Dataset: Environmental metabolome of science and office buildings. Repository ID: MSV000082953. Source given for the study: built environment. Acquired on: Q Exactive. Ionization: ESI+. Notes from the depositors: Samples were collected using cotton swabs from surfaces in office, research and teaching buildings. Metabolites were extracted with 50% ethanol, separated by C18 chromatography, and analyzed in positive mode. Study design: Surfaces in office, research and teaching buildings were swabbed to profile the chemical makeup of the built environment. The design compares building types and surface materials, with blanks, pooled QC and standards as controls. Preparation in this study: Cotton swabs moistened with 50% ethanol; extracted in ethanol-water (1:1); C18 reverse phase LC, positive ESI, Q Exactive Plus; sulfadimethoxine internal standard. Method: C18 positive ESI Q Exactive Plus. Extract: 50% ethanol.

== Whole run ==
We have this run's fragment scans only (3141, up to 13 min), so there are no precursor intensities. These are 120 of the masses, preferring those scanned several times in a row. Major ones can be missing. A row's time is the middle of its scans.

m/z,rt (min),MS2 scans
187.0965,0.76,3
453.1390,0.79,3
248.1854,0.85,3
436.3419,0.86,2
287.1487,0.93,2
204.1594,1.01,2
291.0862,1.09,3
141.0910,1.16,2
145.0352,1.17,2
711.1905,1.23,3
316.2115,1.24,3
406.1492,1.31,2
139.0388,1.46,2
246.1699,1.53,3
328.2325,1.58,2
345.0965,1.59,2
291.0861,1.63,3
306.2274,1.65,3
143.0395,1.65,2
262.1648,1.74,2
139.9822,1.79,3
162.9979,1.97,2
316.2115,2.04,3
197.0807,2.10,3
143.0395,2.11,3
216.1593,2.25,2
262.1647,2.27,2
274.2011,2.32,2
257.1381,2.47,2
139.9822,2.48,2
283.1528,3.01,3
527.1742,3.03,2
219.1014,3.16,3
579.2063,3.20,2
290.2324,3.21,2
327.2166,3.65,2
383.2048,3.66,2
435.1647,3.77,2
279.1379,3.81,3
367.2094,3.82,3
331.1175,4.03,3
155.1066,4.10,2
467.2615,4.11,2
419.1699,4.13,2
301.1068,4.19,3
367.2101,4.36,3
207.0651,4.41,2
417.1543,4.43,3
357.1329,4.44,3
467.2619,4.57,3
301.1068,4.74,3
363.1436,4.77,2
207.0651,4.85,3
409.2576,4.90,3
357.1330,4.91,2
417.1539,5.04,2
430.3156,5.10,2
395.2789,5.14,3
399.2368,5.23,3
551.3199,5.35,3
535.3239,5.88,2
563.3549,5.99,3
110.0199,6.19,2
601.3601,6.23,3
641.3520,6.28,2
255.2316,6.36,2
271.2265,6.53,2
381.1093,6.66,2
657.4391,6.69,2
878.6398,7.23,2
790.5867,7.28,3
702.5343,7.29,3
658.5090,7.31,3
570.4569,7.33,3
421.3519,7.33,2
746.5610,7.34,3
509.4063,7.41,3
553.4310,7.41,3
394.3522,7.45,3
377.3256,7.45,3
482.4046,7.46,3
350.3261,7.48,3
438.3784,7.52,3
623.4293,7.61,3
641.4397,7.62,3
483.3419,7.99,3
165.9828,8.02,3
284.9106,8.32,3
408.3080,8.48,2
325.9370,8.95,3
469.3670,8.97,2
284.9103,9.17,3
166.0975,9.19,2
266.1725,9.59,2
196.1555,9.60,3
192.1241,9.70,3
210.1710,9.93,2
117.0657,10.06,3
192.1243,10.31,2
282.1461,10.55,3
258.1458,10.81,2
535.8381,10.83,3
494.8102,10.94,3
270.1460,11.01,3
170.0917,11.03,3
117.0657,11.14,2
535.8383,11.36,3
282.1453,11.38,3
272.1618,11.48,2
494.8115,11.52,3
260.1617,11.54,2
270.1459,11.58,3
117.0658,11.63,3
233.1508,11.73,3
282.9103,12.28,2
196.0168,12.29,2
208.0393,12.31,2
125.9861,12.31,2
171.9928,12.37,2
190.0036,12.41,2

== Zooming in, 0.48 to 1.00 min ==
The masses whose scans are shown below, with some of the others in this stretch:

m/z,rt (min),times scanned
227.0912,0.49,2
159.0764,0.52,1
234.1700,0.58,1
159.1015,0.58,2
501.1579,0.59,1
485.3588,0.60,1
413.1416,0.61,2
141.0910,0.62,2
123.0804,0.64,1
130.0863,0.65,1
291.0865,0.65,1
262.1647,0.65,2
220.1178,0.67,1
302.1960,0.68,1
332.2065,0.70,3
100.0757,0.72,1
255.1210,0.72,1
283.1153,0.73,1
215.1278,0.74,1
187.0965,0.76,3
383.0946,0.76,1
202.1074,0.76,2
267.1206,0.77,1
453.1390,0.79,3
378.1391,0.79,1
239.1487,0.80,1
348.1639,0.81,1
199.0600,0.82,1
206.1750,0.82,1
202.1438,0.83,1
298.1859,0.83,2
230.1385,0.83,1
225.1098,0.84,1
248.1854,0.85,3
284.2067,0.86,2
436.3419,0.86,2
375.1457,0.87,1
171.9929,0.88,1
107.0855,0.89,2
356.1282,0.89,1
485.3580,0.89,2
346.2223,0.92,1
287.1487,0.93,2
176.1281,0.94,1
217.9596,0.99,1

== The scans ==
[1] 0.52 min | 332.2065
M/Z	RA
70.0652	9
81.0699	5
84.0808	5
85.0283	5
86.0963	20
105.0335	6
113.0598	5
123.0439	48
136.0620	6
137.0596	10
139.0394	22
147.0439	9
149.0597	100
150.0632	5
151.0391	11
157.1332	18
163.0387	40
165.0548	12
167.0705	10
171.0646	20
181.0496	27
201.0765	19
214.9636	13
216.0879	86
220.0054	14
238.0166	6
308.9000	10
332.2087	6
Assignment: Ion formula probably C16H30NO6+. A better scan would help confirm this.
Annotated peaks: 332.2087 = precursor; 201.0765 = C9H13O5+; 181.0496 = C9H9O4+; 171.0646 = C8H11O4+; 167.0705 = C9H11O3+; 165.0548 = C9H9O3+; 163.0387 = C9H7O3+; 151.0391 = C8H7O3+; 149.0597 = C9H9O2+; 147.0439 = C9H7O2+; 139.0394 = C7H7O3+; 137.0596 = C8H9O2+; 123.0439 = C7H7O2+; 113.0598 = C6H9O2+; 105.0335 = C7H5O+; 85.0283 = C4H5O2+; 81.0699 = C6H9+

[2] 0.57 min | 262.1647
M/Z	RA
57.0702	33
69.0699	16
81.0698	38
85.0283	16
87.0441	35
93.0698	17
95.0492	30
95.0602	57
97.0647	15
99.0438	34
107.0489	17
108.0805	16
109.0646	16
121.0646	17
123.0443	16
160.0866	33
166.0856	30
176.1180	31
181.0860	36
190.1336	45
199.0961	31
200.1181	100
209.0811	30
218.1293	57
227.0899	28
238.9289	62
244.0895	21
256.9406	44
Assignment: Ion formula probably C12H24NO5+. A better scan would help confirm this.

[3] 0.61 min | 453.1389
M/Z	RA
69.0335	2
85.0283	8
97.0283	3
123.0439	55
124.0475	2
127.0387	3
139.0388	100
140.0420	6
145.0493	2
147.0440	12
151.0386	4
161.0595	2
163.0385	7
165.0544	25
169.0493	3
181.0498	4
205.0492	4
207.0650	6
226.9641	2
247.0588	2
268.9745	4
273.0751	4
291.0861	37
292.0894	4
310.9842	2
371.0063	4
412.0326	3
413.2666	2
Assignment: [M+H]+ of C21H24O11; a weak lead is Catechin 7-O-glucopyranoside, OCC1OC(Oc2cc(O)c3c(c2)OC(c2ccc(O)c(O)c2)C(O)C3)C(O)C(O)C1O or something close to it.
Annotated peaks: 291.0861 = C15H15O6+; 273.0751 = C15H13O5+; 207.0650 = C11H11O4+; 165.0544 = C9H9O3+; 163.0385 = C9H7O3+; 151.0386 = C8H7O3+; 147.0440 = C9H7O2+; 139.0388 = C7H7O3+; 123.0439 = C7H7O2+; 85.0283 = C4H5O2+

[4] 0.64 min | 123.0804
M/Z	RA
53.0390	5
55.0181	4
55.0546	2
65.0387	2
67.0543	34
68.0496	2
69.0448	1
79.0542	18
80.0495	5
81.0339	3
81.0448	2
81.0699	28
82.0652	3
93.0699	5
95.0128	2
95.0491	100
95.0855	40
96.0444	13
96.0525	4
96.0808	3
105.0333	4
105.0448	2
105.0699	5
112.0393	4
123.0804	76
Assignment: The ion is C8H11O+.
Annotated peaks: 123.0804 = precursor; 105.0699 = C8H9+ (H2O lost); 95.0855 = C7H11+ (CO lost); 95.0491 = C6H7O+ (C2H4 lost); 93.0699 = C7H9+ (CH2O lost); 81.0699 = C6H9+ (C2H2O lost); 79.0542 = C6H7+ (C2H4O lost); 67.0543 = C5H7+ (C3H4O lost); 53.0390 = C4H5+ (C4H6O lost)

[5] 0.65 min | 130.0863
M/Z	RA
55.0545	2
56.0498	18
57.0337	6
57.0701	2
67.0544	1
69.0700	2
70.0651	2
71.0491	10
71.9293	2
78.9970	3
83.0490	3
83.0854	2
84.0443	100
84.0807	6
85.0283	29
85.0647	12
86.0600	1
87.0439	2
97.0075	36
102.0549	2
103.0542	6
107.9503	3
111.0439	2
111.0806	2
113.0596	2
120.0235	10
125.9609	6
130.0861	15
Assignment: The ion is C6H12NO2+.
Annotated peaks: 130.0861 = precursor; 85.0647 = C5H9O+ (CH3NO lost); 85.0283 = C4H5O2+ (C2H7N lost); 84.0807 = C5H10N+ (CH2O2 lost); 84.0443 = C4H6NO+ (C2H6O lost); 71.0491 = C4H7O+ (C2H5NO lost); 57.0337 = C3H5O+ (C3H7NO lost); 56.0498 = C3H6N+ (C3H6O2 lost)

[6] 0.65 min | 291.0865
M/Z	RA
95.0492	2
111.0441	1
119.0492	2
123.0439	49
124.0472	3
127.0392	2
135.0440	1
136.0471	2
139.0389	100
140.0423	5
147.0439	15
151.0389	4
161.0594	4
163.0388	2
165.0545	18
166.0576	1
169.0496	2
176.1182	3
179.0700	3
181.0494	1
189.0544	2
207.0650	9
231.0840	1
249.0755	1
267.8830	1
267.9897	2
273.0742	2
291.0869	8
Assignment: Putatively epicatechin (C15H14O6, [M+H]+): Oc1cc(O)c2c(c1)OC(c1ccc(O)c(O)c1)C(O)C2 Alternative with the same formula: 3`,4,4`,5,7-Pentahydroxyflavan (Oc1cc(O)c2c(c1)OC(c1ccc(O)c(O)c1)CC2O).
Annotated peaks: 291.0869 = precursor; 249.0755 = C13H13O5+ (C2H2O lost); 207.0650 = C11H11O4+ (C4H4O2 lost); 189.0544 = C11H9O3+; 181.0494 = C9H9O4+; 179.0700 = C10H11O3+; 169.0496 = C8H9O4+; 165.0545 = C9H9O3+; 163.0388 = C9H7O3+; 161.0594 = C10H9O2+; 151.0389 = C8H7O3+; 147.0439 = C9H7O2+; 139.0389 = C7H7O3+; 123.0439 = C7H7O2+; 119.0492 = C8H7O+; 95.0492 = C6H7O+

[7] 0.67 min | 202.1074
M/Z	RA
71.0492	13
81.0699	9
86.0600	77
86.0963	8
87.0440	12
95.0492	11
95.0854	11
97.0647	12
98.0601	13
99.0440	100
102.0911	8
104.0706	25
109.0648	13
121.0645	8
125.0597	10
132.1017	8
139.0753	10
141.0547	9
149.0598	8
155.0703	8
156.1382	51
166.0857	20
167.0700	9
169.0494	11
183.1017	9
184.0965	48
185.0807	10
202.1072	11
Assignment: The ion is C9H16NO4+. Possibly formed in the source.
Annotated peaks: 202.1072 = precursor; 185.0807 = C9H13O4+ (NH3 lost); 184.0965 = C9H14NO3+ (H2O lost); 167.0700 = C9H11O3+ (H2O + NH3 lost); 166.0857 = C9H12NO2+ (2 H2O lost); 155.0703 = C8H11O3+ (CH5NO lost); 149.0598 = C9H9O2+ (2 H2O + NH3 lost); 141.0547 = C7H9O3+ (C2H7NO lost); 139.0753 = C8H11O2+ (CH5NO2 lost); 132.1017 = C6H14NO2+ (C3H2O2 lost); 125.0597 = C7H9O2+ (C2H7NO2 lost); 121.0645 = C8H9O+; 109.0648 = C7H9O+ (C2H7NO3 lost); 104.0706 = C4H10NO2+ (C5H6O2 lost); 102.0911 = C5H12NO+; 99.0440 = C5H7O2+; 98.0601 = C5H8NO+; 97.0647 = C6H9O+; 95.0854 = C7H11+; 95.0492 = C6H7O+; 87.0440 = C4H7O2+; 86.0963 = C5H12N+; 86.0600 = C4H8NO+; 81.0699 = C6H9+; 71.0492 = C4H7O+

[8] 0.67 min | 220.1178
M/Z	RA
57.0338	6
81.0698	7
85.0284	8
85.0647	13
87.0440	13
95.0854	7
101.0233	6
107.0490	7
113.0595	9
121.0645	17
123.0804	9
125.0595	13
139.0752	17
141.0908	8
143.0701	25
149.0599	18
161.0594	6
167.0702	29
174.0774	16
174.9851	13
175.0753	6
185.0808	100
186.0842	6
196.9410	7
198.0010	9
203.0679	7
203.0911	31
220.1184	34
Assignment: The ion is C9H18NO5+.
Annotated peaks: 220.1184 = precursor; 203.0911 = C9H15O5+ (NH3 lost); 185.0808 = C9H13O4+ (H2O + NH3 lost); 167.0702 = C9H11O3+ (2 H2O + NH3 lost); 149.0599 = C9H9O2+; 143.0701 = C7H11O3+ (C2H7NO2 lost); 141.0908 = C8H13O2+ (CH5NO3 lost); 139.0752 = C8H11O2+; 125.0595 = C7H9O2+; 123.0804 = C8H11O+; 121.0645 = C8H9O+; 113.0595 = C6H9O2+; 107.0490 = C7H7O+; 101.0233 = C4H5O3+; 95.0854 = C7H11+; 87.0440 = C4H7O2+; 85.0647 = C5H9O+; 85.0284 = C4H5O2+; 81.0698 = C6H9+; 57.0338 = C3H5O+

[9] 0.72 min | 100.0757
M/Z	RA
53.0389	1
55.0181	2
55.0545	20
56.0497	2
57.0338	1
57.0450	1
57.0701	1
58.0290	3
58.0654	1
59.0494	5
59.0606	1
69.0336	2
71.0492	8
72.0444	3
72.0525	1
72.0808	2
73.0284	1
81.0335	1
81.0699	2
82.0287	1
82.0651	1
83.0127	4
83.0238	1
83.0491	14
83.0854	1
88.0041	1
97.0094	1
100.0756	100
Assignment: The ion is C5H10NO+.
Annotated peaks: 100.0756 = precursor; 83.0491 = C5H7O+ (NH3 lost); 82.0651 = C5H8N+ (H2O lost); 72.0808 = C4H10N+ (CO lost); 72.0444 = C3H6NO+ (C2H4 lost); 71.0492 = C4H7O+ (CH3N lost); 69.0336 = C4H5O+ (CH5N lost); 59.0494 = C3H7O+ (C2H3N lost); 58.0654 = C3H8N+ (C2H2O lost); 58.0290 = C2H4NO+ (C3H6 lost); 57.0338 = C3H5O+ (C2H5N lost); 56.0497 = C3H6N+ (C2H4O lost); 55.0545 = C4H7+ (CH3NO lost); 55.0181 = C3H3O+ (C2H7N lost); 53.0389 = C4H5+ (CH5NO lost)

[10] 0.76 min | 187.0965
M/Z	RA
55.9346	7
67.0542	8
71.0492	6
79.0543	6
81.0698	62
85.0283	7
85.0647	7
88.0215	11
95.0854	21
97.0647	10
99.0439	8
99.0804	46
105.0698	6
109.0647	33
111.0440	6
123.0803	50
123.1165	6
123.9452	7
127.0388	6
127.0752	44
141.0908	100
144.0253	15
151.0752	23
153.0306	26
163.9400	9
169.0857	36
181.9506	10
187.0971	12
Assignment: Likely formula C9H14O4 ([M+H]+, ion C9H15O4+).
Annotated peaks: 187.0971 = precursor; 169.0857 = C9H13O3+ (H2O lost); 151.0752 = C9H11O2+ (2 H2O lost); 141.0908 = C8H13O2+ (CH2O2 lost); 127.0752 = C7H11O2+ (C2H4O2 lost); 127.0388 = C6H7O3+ (C3H8O lost); 123.0803 = C8H11O+ (CH2O2 + H2O lost); 111.0440 = C6H7O2+ (C3H8O2 lost); 109.0647 = C7H9O+ (C2H6O3 lost); 105.0698 = C8H9+; 99.0804 = C6H11O+ (C3H4O3 lost); 99.0439 = C5H7O2+ (C4H8O2 lost); 97.0647 = C6H9O+ (C3H6O3 lost); 95.0854 = C7H11+ (C2H4O4 lost); 85.0647 = C5H9O+; 85.0283 = C4H5O2+; 81.0698 = C6H9+; 79.0543 = C6H7+; 71.0492 = C4H7O+; 67.0542 = C5H7+

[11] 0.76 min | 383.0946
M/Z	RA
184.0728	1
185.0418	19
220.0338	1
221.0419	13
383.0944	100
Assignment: Likely formula C15H20O10 ([M+Na]+, ion C15H20NaO10+).
Annotated peaks: 383.0944 = precursor; 221.0419 = C9H10NaO5+; 185.0418 = C6H10NaO5+
Possible structures for C15H20O10 [M+Na]+ (probability): Glucosyringic acid, COc1cc(C(=O)O)cc(OC)c1OC1OC(CO)C(O)C(O)C1O: 0.14; Benzoic acid + 1O, 2MeO, O-Hex, COc1cc(C(=O)OC2OC(CO)C(O)C(O)C2O)cc(OC)c1O: 0.08; COc1cc(C(=O)OC2OC(CO)C(O)C(O)C2O)cc(O)c1OC: 0.03; other: 0.75

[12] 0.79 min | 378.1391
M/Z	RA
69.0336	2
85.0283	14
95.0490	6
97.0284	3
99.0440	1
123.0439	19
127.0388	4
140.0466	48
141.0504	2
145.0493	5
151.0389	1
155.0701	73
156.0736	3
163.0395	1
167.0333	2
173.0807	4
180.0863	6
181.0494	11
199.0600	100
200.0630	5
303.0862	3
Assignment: Appears at about the same time as scan 11, and together they fit one molecule, C15H20O10, as [M+Na]+ there and [M+NH4]+ here. Glucosyringic acid, COc1cc(C(=O)O)cc(OC)c1OC1OC(CO)C(O)C(O)C1O or a close isomer (C15H20O10, [M+NH4]+).
Annotated peaks: 199.0600 = C9H11O5+; 181.0494 = C9H9O4+; 180.0863 = C6H14NO5+; 173.0807 = C8H13O4+; 155.0701 = C8H11O3+; 145.0493 = C6H9O4+; 140.0466 = C7H8O3+•; 127.0388 = C6H7O3+; 123.0439 = C7H7O2+; 95.0490 = C6H7O+; 85.0283 = C4H5O2+
Possible structures for C15H20O10 [M+NH4]+ (probability): Glucosyringic acid, COc1cc(C(=O)O)cc(OC)c1OC1OC(CO)C(O)C(O)C1O: 0.40; Benzoic acid + 1O, 2MeO, O-Hex, COc1cc(C(=O)OC2OC(CO)C(O)C(O)C2O)cc(OC)c1O: 0.12; other: 0.48

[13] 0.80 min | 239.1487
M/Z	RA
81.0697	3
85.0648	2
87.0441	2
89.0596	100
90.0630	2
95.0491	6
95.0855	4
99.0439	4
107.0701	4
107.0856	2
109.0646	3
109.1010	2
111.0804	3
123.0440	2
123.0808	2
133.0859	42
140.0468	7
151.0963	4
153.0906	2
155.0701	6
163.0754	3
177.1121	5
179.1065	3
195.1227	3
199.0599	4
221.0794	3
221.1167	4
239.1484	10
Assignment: The ion is C10H23O6+. Possibly formed in the source.
Annotated peaks: 239.1484 = precursor; 177.1121 = C8H17O4+ (C2H6O2 lost); 155.0701 = C8H11O3+; 133.0859 = C6H13O3+; 107.0701 = C4H11O3+; 95.0855 = C7H11+; 95.0491 = C6H7O+; 89.0596 = C4H9O2+

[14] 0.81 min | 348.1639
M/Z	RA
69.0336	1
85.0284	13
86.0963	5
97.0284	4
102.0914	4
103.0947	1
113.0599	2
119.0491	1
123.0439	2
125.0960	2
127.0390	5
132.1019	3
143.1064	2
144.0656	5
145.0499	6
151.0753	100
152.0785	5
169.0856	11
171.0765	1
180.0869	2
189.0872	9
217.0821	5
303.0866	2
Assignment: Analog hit: 3-[4-[(2S,3R,4S,5S,6R)-3,4,5-trihydroxy-6-(hydroxymethyl)oxan-2-yl]oxyphenyl]prop-2-enoic acid | O=C(O)C=Cc1ccc(OC2OC(CO)C(O)C(O)C2O)cc1 | [M+NH4]+ | delta +4.0313 | +H4. Formula C15H22O8, [M+NH4]+. Most simply four more hydrogens, position undetermined. The scaffold is a hypothesis.
Annotated peaks: 169.0856 = C9H13O3+; 151.0753 = C9H11O2+; 145.0499 = C6H9O4+; 127.0390 = C6H7O3+; 123.0439 = C7H7O2+; 119.0491 = C8H7O+; 113.0599 = C6H9O2+; 97.0284 = C5H5O2+; 85.0284 = C4H5O2+; 69.0336 = C4H5O+

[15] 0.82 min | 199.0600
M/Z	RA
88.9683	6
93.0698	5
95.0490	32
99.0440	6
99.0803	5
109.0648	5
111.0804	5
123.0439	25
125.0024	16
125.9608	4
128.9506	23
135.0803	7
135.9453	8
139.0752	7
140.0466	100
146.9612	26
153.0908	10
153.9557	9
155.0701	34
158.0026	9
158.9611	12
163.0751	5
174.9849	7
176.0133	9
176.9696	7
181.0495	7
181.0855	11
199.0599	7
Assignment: Likely formula C9H10O5 ([M+H]+, ion C9H11O5+).
Annotated peaks: 199.0599 = precursor; 181.0495 = C9H9O4+ (H2O lost); 155.0701 = C8H11O3+ (CO2 lost); 140.0466 = C7H8O3+•; 123.0439 = C7H7O2+ (C2H4O3 lost); 111.0804 = C7H11O+ (C2O4 lost); 109.0648 = C7H9O+ (C2H2O4 lost); 99.0803 = C6H11O+ (C3O4 lost); 99.0440 = C5H7O2+; 95.0490 = C6H7O+; 93.0698 = C7H9+

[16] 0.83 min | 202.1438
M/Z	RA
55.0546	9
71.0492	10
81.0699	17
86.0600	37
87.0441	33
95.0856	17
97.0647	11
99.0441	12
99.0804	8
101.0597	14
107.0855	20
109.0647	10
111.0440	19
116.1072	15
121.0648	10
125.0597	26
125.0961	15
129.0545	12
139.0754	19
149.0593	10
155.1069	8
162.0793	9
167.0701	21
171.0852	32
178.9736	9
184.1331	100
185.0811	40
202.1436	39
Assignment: Likely formula C10H19NO3 ([M+H]+, ion C10H20NO3+).
Annotated peaks: 202.1436 = precursor; 184.1331 = C10H18NO2+ (H2O lost); 155.1069 = C9H15O2+ (CH5NO lost); 139.0754 = C8H11O2+; 129.0545 = C6H9O3+ (C4H11N lost); 125.0597 = C7H9O2+; 121.0648 = C8H9O+; 116.1072 = C6H14NO+ (C4H6O2 lost); 111.0440 = C6H7O2+; 109.0647 = C7H9O+; 107.0855 = C8H11+; 101.0597 = C5H9O2+; 99.0804 = C6H11O+; 99.0441 = C5H7O2+; 97.0647 = C6H9O+; 95.0856 = C7H11+; 87.0441 = C4H7O2+; 86.0600 = C4H8NO+; 81.0699 = C6H9+; 71.0492 = C4H7O+; 55.0546 = C4H7+

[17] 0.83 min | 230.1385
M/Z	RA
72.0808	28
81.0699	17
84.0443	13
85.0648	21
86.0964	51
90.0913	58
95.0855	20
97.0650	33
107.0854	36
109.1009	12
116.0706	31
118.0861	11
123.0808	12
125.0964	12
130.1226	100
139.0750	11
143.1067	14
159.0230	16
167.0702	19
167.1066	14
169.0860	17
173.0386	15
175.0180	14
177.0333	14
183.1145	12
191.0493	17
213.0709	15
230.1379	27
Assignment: The ion is C11H20NO4+.
Annotated peaks: 230.1379 = precursor; 169.0860 = C9H13O3+ (C2H7NO lost); 167.1066 = C10H15O2+ (CH5NO2 lost); 167.0702 = C9H11O3+; 143.1067 = C8H15O2+ (C3H5NO2 lost); 139.0750 = C8H11O2+ (C3H9NO2 lost); 123.0808 = C8H11O+; 109.1009 = C8H13+; 107.0854 = C8H11+; 97.0650 = C6H9O+; 95.0855 = C7H11+; 85.0648 = C5H9O+; 81.0699 = C6H9+

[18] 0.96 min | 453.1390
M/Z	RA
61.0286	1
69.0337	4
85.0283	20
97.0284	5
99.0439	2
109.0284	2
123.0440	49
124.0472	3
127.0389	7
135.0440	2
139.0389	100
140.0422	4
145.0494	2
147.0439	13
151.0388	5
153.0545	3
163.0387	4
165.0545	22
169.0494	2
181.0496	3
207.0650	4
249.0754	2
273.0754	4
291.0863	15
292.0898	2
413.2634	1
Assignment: Likely formula C21H24O11 ([M+H]+, ion C21H25O11+).
Annotated peaks: 291.0863 = C15H15O6+; 273.0754 = C15H13O5+; 207.0650 = C11H11O4+; 165.0545 = C9H9O3+; 151.0388 = C8H7O3+; 147.0439 = C9H7O2+; 139.0389 = C7H7O3+; 127.0389 = C6H7O3+; 123.0440 = C7H7O2+; 97.0284 = C5H5O2+; 85.0283 = C4H5O2+
Possible structures for C21H24O11 [M+H]+ (probability): Catechin 7-O-glucopyranoside, OCC1OC(Oc2cc(O)c3c(c2)OC(c2ccc(O)c(O)c2)C(O)C3)C(O)C(O)C1O: 0.50; Catechin-5-O-glucoside, OCC1OC(Oc2cc(O)cc3c2CC(O)C(c2ccc(O)c(O)c2)O3)C(O)C(O)C1O: 0.17; Catechin 4'-O-glucopyranoside, OCC1OC(Oc2ccc(C3Oc4cc(O)cc(O)c4CC3O)cc2O)C(O)C(O)C1O: 0.07; Catechin 3'-glucoside, OCC1OC(Oc2cc(C3Oc4cc(O)cc(O)c4CC3O)ccc2O)C(O)C(O)C1O: 0.05; other: 0.21

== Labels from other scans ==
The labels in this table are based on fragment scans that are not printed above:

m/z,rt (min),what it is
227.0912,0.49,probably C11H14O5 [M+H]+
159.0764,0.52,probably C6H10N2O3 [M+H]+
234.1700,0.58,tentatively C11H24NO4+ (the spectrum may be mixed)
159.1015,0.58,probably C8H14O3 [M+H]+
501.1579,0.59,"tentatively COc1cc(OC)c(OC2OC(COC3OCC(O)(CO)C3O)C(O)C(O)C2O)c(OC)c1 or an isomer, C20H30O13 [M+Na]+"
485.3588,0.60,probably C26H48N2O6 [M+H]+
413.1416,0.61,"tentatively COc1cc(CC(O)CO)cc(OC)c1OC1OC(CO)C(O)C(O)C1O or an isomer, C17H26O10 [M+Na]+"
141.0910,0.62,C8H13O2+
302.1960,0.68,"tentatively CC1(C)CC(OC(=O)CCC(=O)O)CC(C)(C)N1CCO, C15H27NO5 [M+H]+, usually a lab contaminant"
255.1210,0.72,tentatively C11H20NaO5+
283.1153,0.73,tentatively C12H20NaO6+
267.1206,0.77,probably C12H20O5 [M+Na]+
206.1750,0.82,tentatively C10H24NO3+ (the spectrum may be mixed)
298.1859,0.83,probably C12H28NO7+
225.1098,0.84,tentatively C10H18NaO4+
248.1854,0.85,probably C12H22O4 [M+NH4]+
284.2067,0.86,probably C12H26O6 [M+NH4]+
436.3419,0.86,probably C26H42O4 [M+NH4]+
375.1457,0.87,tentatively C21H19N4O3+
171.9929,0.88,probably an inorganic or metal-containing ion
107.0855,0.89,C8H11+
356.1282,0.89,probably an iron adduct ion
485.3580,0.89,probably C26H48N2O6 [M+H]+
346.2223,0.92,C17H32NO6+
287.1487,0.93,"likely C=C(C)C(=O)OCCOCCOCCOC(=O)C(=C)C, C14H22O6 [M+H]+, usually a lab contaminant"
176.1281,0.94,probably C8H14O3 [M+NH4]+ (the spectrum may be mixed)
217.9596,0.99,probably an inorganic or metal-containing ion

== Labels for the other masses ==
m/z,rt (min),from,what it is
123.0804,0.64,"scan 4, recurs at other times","C8H11O+ (perhaps background, or a peak's tail)"
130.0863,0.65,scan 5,C6H12NO2+
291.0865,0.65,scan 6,"putatively epicatechin or an isomer, C15H14O6 [M+H]+"
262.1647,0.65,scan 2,tentatively C12H24NO5+
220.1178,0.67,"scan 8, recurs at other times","C9H18NO5+ (perhaps background, or a peak's tail)"
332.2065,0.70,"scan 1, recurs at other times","tentatively C16H30NO6+ (perhaps background, or a peak's tail)"
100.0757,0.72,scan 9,C5H10NO+
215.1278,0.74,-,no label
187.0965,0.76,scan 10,probably C9H14O4 [M+H]+
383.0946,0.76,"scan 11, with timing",probably [M+Na]+ of the molecule that gives 378.1391 (Glucosyringic acid or an isomer)
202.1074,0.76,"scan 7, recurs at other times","C9H16NO4+ (perhaps background, or a peak's tail)"
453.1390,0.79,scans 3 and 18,"tentatively Catechin 7-O-glucopyranoside or an isomer, C21H24O11 [M+H]+"
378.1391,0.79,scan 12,"Glucosyringic acid or an isomer, C15H20O10 [M+NH4]+"
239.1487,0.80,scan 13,C10H23O6+
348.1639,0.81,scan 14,probably C15H22O8 [M+NH4]+
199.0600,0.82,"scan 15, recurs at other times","probably C9H10O5 [M+H]+ (perhaps background, or a peak's tail)"
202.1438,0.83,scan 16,probably C10H19NO3 [M+H]+
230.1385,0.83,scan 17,C11H20NO4+

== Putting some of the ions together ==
- At 0.79 min, 2 masses probably come from one molecule, Glucosyringic acid or an isomer (C15H20O10): 378.1391 [M+NH4]+ and 383.0946 [M+Na]+.